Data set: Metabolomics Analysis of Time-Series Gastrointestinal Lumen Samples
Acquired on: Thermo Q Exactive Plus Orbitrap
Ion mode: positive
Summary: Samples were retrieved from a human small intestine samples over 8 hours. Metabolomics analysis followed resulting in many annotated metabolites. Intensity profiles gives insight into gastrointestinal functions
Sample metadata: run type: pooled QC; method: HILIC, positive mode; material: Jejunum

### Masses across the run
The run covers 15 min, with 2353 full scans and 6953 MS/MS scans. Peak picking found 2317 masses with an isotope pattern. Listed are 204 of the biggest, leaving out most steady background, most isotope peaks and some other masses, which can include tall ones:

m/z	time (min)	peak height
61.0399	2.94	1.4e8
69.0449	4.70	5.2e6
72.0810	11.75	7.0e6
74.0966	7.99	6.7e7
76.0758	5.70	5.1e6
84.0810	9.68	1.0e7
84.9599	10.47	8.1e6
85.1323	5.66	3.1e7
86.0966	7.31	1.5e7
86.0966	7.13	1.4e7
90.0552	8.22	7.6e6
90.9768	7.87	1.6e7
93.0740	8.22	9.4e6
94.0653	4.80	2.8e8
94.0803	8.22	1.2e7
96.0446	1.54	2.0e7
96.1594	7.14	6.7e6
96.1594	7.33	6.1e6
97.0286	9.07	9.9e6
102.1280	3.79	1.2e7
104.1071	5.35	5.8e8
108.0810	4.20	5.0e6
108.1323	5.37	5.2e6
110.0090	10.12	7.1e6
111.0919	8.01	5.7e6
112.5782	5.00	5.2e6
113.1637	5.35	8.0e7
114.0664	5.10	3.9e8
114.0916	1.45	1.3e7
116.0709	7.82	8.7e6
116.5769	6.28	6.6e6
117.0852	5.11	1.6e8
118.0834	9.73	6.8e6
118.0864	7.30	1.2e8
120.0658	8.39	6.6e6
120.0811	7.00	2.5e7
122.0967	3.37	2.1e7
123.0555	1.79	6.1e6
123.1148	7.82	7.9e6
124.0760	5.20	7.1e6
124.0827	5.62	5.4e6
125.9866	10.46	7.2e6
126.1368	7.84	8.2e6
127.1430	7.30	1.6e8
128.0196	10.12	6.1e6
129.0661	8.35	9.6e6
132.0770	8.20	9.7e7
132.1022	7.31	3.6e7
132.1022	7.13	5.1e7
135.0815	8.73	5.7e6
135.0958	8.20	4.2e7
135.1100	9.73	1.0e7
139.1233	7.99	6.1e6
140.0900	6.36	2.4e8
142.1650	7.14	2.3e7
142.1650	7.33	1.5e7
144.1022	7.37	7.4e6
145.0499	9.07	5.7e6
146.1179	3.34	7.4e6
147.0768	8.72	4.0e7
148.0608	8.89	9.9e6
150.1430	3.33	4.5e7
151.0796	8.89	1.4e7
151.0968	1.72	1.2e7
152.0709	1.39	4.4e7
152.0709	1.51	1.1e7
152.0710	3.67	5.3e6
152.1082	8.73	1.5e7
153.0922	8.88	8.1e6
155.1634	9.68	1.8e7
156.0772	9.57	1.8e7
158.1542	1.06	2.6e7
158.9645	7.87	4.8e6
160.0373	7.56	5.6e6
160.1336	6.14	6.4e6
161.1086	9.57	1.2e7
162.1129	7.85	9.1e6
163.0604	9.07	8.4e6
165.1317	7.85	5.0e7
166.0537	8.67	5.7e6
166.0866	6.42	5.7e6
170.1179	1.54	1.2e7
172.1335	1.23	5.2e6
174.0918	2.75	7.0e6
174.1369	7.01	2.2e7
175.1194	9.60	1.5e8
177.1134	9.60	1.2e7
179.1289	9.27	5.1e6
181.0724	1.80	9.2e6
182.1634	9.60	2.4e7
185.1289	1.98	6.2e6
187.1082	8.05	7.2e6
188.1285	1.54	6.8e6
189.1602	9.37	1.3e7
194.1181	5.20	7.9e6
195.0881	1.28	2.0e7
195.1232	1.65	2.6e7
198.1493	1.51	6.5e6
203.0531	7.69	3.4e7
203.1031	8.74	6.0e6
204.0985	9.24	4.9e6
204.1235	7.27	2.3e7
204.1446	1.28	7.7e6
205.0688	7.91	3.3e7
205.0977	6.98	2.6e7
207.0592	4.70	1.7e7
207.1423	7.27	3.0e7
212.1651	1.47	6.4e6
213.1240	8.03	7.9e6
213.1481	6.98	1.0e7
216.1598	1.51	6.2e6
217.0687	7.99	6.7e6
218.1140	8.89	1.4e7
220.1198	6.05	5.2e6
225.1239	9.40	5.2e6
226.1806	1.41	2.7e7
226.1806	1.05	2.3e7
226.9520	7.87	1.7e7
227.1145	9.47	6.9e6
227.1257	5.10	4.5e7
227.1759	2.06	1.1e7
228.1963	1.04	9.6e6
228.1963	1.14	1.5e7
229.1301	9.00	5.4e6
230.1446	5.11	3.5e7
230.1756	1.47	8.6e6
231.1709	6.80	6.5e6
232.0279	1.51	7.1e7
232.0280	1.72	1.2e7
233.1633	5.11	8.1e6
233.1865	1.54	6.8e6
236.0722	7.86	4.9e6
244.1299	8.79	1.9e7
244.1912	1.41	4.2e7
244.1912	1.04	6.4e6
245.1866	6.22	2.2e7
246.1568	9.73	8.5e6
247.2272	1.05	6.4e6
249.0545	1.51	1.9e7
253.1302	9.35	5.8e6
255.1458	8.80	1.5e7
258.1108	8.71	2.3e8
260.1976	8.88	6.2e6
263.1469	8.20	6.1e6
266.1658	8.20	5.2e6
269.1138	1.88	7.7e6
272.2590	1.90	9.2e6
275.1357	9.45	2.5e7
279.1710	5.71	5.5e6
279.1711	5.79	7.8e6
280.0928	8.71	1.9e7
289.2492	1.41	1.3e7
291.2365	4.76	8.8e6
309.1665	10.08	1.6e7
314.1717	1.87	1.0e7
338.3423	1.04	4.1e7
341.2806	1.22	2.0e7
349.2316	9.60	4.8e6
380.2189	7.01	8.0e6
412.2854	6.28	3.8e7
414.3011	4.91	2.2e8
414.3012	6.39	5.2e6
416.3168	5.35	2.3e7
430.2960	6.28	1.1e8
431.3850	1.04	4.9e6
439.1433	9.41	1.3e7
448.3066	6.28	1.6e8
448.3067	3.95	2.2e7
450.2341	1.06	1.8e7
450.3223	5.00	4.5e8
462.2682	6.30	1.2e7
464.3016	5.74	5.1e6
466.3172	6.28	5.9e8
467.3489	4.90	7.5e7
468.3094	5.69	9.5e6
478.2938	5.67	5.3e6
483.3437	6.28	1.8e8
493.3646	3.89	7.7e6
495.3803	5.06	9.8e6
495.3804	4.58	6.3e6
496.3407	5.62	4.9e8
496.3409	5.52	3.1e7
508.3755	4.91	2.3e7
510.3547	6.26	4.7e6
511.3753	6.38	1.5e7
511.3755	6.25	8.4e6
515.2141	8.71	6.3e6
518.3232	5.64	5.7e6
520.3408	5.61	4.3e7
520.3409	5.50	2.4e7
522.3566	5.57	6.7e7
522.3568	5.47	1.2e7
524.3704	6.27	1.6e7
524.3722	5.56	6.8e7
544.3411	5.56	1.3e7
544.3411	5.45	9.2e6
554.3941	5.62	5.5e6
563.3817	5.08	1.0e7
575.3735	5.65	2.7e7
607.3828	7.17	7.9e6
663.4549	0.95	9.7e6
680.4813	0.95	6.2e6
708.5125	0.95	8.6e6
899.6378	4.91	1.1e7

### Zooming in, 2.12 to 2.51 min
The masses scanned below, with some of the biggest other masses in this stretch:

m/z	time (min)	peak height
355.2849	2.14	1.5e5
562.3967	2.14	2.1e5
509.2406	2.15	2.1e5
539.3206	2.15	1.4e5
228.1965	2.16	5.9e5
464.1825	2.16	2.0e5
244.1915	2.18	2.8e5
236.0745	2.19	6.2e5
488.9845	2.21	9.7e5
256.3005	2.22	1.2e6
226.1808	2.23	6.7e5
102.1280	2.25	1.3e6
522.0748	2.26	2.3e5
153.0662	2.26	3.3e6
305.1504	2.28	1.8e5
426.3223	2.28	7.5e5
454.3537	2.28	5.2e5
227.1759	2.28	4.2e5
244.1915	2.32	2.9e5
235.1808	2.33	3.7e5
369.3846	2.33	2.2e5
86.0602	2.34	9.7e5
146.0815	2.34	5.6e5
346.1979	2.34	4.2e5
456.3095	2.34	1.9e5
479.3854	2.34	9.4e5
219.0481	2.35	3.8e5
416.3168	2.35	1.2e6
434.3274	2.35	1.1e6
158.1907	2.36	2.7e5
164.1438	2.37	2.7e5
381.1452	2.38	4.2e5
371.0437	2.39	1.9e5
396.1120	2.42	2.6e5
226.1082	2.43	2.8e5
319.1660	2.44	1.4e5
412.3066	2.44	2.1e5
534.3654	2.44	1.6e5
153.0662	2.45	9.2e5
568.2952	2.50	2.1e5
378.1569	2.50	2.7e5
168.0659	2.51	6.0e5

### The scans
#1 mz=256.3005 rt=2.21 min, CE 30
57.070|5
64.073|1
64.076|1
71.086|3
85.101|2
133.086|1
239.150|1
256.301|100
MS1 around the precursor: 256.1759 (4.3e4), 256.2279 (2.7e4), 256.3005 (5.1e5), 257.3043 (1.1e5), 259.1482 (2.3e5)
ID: The ion is C17H38N+. Likely class: Organonitrogen compounds.
Assigned peaks: m/z 256.301 C17H38N+ (precursor); m/z 85.101 C6H13+; m/z 71.086 C5H11+; m/z 57.070 C4H9+

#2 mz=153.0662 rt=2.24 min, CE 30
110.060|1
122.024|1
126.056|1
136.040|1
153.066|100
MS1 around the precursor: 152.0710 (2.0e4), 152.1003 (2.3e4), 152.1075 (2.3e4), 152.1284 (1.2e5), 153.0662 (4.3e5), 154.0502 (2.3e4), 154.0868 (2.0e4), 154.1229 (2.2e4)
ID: C7H8N2O2, seen as [M+H]+; assigned to N1-Methyl-2-pyridone-5-carboxamide, Cn1cc(C(N)=O)ccc1=O.
Candidates for C7H8N2O2 [M+H]+, with the chance of each: N1-Methyl-2-pyridone-5-carboxamide, Cn1cc(C(N)=O)ccc1=O, p=94%; none of these, p=6%
Assigned peaks: m/z 153.066 C7H9N2O2+ (precursor); m/z 136.040 C7H6NO2+ (loss of NH3); m/z 126.056 C6H8NO2+ (loss of HCN); m/z 122.024 C6H4NO2+ (loss of CH5N); m/z 110.060 C6H8NO+ (loss of HNCO)

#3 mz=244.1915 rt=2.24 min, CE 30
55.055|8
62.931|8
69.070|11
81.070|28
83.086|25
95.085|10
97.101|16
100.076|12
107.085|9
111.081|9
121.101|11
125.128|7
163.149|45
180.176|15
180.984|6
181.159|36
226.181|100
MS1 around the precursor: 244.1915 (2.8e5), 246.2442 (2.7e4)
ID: Likely formula C13H25NO3 ([M+H]+, ion C13H26NO3+).
Candidates for C13H25NO3 [M+H]+, with the chance of each: 12-formamidododecanoic acid, O=CNCCCCCCCCCCCC(=O)O, p=16%; N-Undecanoylglycine, CCCCCCCCCCC(=O)NCC(=O)O, p=9%; 13-amino-13-oxotridecanoic acid, NC(=O)CCCCCCCCCCCC(=O)O (in silico), p=3%; none of these, p=72%
Assigned peaks: m/z 226.181 C13H24NO2+ (loss of H2O); m/z 181.159 C12H21O+ (loss of CH5NO2); m/z 180.176 C12H22N+ (loss of CH2O2 + H2O); m/z 163.149 C12H19+; m/z 121.101 C9H13+; m/z 111.081 C7H11O+; m/z 107.085 C8H11+; m/z 100.076 C5H10NO+; m/z 97.101 C7H13+; m/z 95.085 C7H11+; m/z 83.086 C6H11+; m/z 81.070 C6H9+; m/z 69.070 C5H9+; m/z 55.055 C4H7+

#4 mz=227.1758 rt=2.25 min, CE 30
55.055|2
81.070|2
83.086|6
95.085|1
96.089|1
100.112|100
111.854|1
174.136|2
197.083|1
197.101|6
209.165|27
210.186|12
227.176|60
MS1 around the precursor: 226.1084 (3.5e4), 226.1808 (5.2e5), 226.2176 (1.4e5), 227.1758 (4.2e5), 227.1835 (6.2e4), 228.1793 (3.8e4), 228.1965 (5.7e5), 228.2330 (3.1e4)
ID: The ion is C12H23N2O2+.
Assigned peaks: m/z 227.176 C12H23N2O2+ (precursor); m/z 209.165 C12H21N2O+ (loss of H2O); m/z 100.112 C6H14N+; m/z 83.086 C6H11+

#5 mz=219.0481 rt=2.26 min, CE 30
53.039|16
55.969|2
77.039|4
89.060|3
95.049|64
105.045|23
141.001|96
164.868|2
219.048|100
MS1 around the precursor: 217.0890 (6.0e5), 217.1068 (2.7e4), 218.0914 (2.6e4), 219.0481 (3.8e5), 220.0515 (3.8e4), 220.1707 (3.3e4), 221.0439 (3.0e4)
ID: Likely formula C12H10O2S ([M+H]+, ion C12H11O2S+).
Candidates for C12H10O2S [M+H]+, with the chance of each: Diphenylsulfone, O=S(=O)(c1ccccc1)c1ccccc1, p=45%; none of these, p=55%
Assigned peaks: m/z 219.048 C12H11O2S+ (precursor); m/z 141.001 C6H5O2S+ (loss of C6H6); m/z 95.049 C6H7O+; m/z 77.039 C6H5+; m/z 53.039 C4H5+

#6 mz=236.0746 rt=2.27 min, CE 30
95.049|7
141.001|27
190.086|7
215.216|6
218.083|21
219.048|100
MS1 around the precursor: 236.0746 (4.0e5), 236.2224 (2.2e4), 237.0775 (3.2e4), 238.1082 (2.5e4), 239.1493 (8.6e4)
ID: C12H10O2S, seen as [M+NH4]+; assigned to Diphenylsulfone, O=S(=O)(c1ccccc1)c1ccccc1. Likely class: Benzene and substituted derivatives.
Candidates for C12H10O2S [M+NH4]+, with the chance of each: Diphenylsulfone, O=S(=O)(c1ccccc1)c1ccccc1, p=94%; none of these, p=6%
Assigned peaks: m/z 219.048 C12H11O2S+ (loss of NH3); m/z 190.086 C11H12NO2+ (loss of CH2S); m/z 141.001 C6H5O2S+ (piece *S(=O)(=O)c1ccccc1); m/z 95.049 C6H7O+

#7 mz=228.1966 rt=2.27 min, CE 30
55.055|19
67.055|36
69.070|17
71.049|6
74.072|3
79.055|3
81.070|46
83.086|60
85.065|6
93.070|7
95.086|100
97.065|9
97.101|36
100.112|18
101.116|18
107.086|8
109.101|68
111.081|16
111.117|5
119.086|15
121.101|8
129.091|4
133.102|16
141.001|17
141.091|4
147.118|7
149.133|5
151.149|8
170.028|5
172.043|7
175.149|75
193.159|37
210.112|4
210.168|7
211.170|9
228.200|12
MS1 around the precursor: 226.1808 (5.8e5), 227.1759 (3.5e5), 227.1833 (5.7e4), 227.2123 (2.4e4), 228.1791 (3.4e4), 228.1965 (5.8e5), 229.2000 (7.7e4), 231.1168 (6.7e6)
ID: The ion is C13H26NO2+. Likely class: Fatty Acyls.
Assigned peaks: m/z 211.170 C13H23O2+ (loss of NH3); m/z 193.159 C13H21O+ (loss of H2O + NH3); m/z 175.149 C13H19+ (loss of 2 H2O + NH3); m/z 151.149 C11H19+ (loss of C2H7NO2); m/z 149.133 C11H17+; m/z 147.118 C11H15+; m/z 133.102 C10H13+; m/z 129.091 C7H13O2+ (loss of C6H13N); m/z 121.101 C9H13+; m/z 119.086 C9H11+; m/z 111.117 C8H15+; m/z 111.081 C7H11O+; m/z 109.101 C8H13+; m/z 107.086 C8H11+; m/z 100.112 C6H14N+; m/z 97.101 C7H13+; m/z 97.065 C6H9O+; m/z 95.086 C7H11+; m/z 93.070 C7H9+; m/z 85.065 C5H9O+; m/z 83.086 C6H11+; m/z 81.070 C6H9+; m/z 71.049 C4H7O+; m/z 69.070 C5H9+; m/z 67.055 C5H7+; m/z 55.055 C4H7+

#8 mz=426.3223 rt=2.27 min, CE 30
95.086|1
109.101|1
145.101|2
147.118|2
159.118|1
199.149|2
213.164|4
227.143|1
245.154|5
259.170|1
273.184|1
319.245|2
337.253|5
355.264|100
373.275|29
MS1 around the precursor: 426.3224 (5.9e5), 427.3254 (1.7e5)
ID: Neutral formula C24H40O5 ([M+NH4]+); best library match cholic acid, SMILES CC(CCC(=O)O)C1CCC2C3C(O)CC4CC(O)CCC4(C)C3CC(O)C12C.
Assigned peaks: m/z 373.275 C24H37O3+ (loss of 2 H2O + NH3); m/z 355.264 C24H35O2+; m/z 337.253 C24H33O+; m/z 213.164 C16H21+; m/z 199.149 C15H19+; m/z 159.118 C12H15+; m/z 147.118 C11H15+; m/z 145.101 C11H13+; m/z 95.086 C7H11+

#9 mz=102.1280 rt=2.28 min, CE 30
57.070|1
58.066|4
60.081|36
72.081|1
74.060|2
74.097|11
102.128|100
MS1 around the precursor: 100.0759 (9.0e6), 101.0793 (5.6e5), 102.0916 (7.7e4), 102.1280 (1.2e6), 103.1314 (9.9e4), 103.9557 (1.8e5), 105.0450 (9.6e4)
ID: The ion is C6H16N+. Likely class: Organonitrogen compounds.
Assigned peaks: m/z 102.128 C6H16N+ (precursor); m/z 74.097 C4H12N+ (loss of C2H4); m/z 60.081 C3H10N+ (loss of C3H6); m/z 58.066 C3H8N+ (loss of C3H8)

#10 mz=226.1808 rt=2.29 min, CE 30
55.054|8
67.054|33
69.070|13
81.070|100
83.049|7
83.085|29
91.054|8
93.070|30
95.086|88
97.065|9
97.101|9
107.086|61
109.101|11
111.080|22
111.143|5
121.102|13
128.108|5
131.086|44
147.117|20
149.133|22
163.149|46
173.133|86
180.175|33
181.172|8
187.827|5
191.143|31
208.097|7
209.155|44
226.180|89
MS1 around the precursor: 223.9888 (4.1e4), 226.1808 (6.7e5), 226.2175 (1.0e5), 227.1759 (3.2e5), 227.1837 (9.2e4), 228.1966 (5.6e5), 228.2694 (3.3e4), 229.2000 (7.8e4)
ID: The ion is C13H24NO2+.
Assigned peaks: m/z 226.180 C13H24NO2+ (precursor); m/z 209.155 C13H21O2+ (loss of NH3); m/z 191.143 C13H19O+ (loss of H2O + NH3); m/z 180.175 C12H22N+ (loss of CH2O2); m/z 173.133 C13H17+ (loss of 2 H2O + NH3); m/z 163.149 C12H19+ (loss of CH5NO2); m/z 149.133 C11H17+ (loss of C2H7NO2); m/z 147.117 C11H15+; m/z 131.086 C10H11+; m/z 128.108 C7H14NO+ (loss of C6H10O); m/z 121.102 C9H13+; m/z 111.080 C7H11O+; m/z 109.101 C8H13+; m/z 107.086 C8H11+; m/z 97.101 C7H13+; m/z 97.065 C6H9O+; m/z 95.086 C7H11+; m/z 93.070 C7H9+; m/z 91.054 C7H7+; m/z 83.085 C6H11+; m/z 83.049 C5H7O+; m/z 81.070 C6H9+; m/z 69.070 C5H9+; m/z 67.054 C5H7+; m/z 55.054 C4H7+

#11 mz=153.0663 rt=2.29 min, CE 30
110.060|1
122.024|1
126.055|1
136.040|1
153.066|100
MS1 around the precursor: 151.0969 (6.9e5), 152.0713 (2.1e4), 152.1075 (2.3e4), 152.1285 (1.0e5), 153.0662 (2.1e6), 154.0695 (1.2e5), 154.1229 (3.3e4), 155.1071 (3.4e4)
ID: C7H8N2O2, seen as [M+H]+; assigned to N1-Methyl-2-pyridone-5-carboxamide, Cn1cc(C(N)=O)ccc1=O.
Candidates for C7H8N2O2 [M+H]+, with the chance of each: N1-Methyl-2-pyridone-5-carboxamide, Cn1cc(C(N)=O)ccc1=O, p=94%; none of these, p=6%
Assigned peaks: m/z 153.066 C7H9N2O2+ (precursor); m/z 136.040 C7H6NO2+ (loss of NH3); m/z 126.055 C6H8NO2+ (loss of HCN); m/z 122.024 C6H4NO2+ (loss of CH5N); m/z 110.060 C6H8NO+ (loss of HNCO)

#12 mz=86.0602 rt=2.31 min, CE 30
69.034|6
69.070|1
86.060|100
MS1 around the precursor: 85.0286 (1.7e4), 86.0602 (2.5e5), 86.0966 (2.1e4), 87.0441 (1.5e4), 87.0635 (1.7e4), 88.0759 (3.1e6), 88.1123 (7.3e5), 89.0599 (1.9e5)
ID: The ion is C4H8NO+.
Assigned peaks: m/z 86.060 C4H8NO+ (precursor); m/z 69.034 C4H5O+ (loss of NH3)

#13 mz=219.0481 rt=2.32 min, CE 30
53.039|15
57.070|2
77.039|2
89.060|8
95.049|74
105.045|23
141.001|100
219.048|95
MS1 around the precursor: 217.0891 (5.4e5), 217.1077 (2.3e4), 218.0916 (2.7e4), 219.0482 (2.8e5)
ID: The ion is C12H11O2S+. Likely class: Benzene and substituted derivatives.
Assigned peaks: m/z 219.048 C12H11O2S+ (precursor); m/z 141.001 C6H5O2S+ (loss of C6H6); m/z 95.049 C6H7O+; m/z 53.039 C4H5+

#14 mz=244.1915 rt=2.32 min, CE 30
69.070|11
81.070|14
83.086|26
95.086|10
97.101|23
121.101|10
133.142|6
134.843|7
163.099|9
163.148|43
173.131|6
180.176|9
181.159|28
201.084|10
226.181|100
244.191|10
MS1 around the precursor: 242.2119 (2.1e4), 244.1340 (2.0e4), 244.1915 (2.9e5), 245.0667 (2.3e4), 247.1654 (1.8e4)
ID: Likely formula C13H25NO3 ([M+H]+, ion C13H26NO3+). Likely class: Fatty Acyls.
Candidates for C13H25NO3 [M+H]+, with the chance of each: 12-formamidododecanoic acid, O=CNCCCCCCCCCCCC(=O)O, p=16%; N-Undecanoylglycine, CCCCCCCCCCC(=O)NCC(=O)O, p=9%; 13-amino-13-oxotridecanoic acid, NC(=O)CCCCCCCCCCCC(=O)O (in silico), p=3%; none of these, p=72%
Assigned peaks: m/z 244.191 C13H26NO3+ (precursor); m/z 226.181 C13H24NO2+ (loss of H2O); m/z 181.159 C12H21O+ (loss of CH5NO2); m/z 180.176 C12H22N+ (loss of CH2O2 + H2O); m/z 163.148 C12H19+; m/z 121.101 C9H13+; m/z 97.101 C7H13+; m/z 95.086 C7H11+; m/z 83.086 C6H11+; m/z 81.070 C6H9+; m/z 69.070 C5H9+

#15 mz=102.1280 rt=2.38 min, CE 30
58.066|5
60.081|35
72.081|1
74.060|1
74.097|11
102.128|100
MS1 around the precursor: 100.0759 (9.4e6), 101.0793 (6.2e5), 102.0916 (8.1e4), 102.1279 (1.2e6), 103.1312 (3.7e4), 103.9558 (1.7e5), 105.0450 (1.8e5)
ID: The ion is C6H16N+.
Assigned peaks: m/z 102.128 C6H16N+ (precursor); m/z 74.097 C4H12N+ (loss of C2H4); m/z 60.081 C3H10N+ (loss of C3H6); m/z 58.066 C3H8N+ (loss of C3H8)

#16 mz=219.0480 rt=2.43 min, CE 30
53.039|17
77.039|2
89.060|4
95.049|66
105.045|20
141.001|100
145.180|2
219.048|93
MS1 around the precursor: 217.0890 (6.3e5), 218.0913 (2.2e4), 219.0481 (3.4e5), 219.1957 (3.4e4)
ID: Likely formula C12H10O2S ([M+H]+, ion C12H11O2S+).
Candidates for C12H10O2S [M+H]+, with the chance of each: Diphenylsulfone, O=S(=O)(c1ccccc1)c1ccccc1, p=45%; none of these, p=55%
Assigned peaks: m/z 219.048 C12H11O2S+ (precursor); m/z 141.001 C6H5O2S+ (loss of C6H6); m/z 95.049 C6H7O+; m/z 53.039 C4H5+

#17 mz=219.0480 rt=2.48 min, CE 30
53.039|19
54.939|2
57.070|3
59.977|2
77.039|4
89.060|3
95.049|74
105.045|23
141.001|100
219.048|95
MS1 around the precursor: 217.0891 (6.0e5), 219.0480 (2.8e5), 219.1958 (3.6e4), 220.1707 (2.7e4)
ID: Likely formula C12H10O2S ([M+H]+, ion C12H11O2S+). Likely class: Benzene and substituted derivatives.
Candidates for C12H10O2S [M+H]+, with the chance of each: Diphenylsulfone, O=S(=O)(c1ccccc1)c1ccccc1, p=45%; none of these, p=55%
Assigned peaks: m/z 219.048 C12H11O2S+ (precursor); m/z 141.001 C6H5O2S+ (loss of C6H6); m/z 95.049 C6H7O+; m/z 53.039 C4H5+

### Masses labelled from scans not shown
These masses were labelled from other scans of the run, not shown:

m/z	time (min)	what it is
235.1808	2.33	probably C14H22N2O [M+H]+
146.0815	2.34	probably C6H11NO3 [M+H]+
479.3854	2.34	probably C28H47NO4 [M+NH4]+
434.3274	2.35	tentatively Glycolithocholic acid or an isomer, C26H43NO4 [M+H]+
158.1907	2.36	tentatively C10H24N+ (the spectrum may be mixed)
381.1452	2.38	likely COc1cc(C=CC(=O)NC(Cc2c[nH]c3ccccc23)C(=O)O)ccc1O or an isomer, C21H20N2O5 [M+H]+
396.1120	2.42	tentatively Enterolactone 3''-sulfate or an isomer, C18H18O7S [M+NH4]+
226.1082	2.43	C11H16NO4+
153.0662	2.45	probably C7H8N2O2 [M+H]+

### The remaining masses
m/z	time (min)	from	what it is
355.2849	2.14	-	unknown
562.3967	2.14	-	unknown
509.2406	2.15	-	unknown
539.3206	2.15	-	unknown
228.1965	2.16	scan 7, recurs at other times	C13H26NO2+ (perhaps background, or a peak's tail)
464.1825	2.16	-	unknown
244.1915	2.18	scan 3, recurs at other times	probably C13H25NO3 [M+H]+ (perhaps background, or a peak's tail)
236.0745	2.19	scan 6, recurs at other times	Diphenylsulfone, C12H10O2S [M+NH4]+, usually a lab contaminant (perhaps background, or a peak's tail)
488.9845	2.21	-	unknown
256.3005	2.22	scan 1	C17H38N+
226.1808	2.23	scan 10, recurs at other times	C13H24NO2+ (perhaps background, or a peak's tail)
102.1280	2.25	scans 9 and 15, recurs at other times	C6H16N+ (perhaps background, or a peak's tail)
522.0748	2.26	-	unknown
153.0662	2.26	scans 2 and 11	N1-Methyl-2-pyridone-5-carboxamide, C7H8N2O2 [M+H]+
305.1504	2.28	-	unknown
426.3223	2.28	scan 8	putatively cholic acid, C24H40O5 [M+NH4]+
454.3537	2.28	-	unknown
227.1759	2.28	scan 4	C12H23N2O2+
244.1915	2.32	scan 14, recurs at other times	probably C13H25NO3 [M+H]+ (perhaps background, or a peak's tail)
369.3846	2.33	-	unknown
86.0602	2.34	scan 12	C4H8NO+
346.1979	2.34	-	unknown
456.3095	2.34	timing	probably [M+Na]+ of the molecule that gives 434.3274 (tentatively Glycolithocholic acid or an isomer)
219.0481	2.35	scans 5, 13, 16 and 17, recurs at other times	probably C12H10O2S [M+H]+ (perhaps background, or a peak's tail)
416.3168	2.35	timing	probably [M+H-H2O]+ of the molecule that gives 434.3274 (tentatively Glycolithocholic acid or an isomer)
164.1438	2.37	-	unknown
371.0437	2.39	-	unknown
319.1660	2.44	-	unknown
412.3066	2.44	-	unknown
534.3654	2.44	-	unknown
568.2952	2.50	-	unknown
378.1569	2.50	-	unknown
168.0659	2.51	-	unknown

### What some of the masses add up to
- At 2.35 min, 3 masses probably come from one molecule, tentatively Glycolithocholic acid or an isomer (C26H43NO4): 434.3274 [M+H]+, 456.3095 [M+Na]+ and 416.3168 [M+H-H2O]+.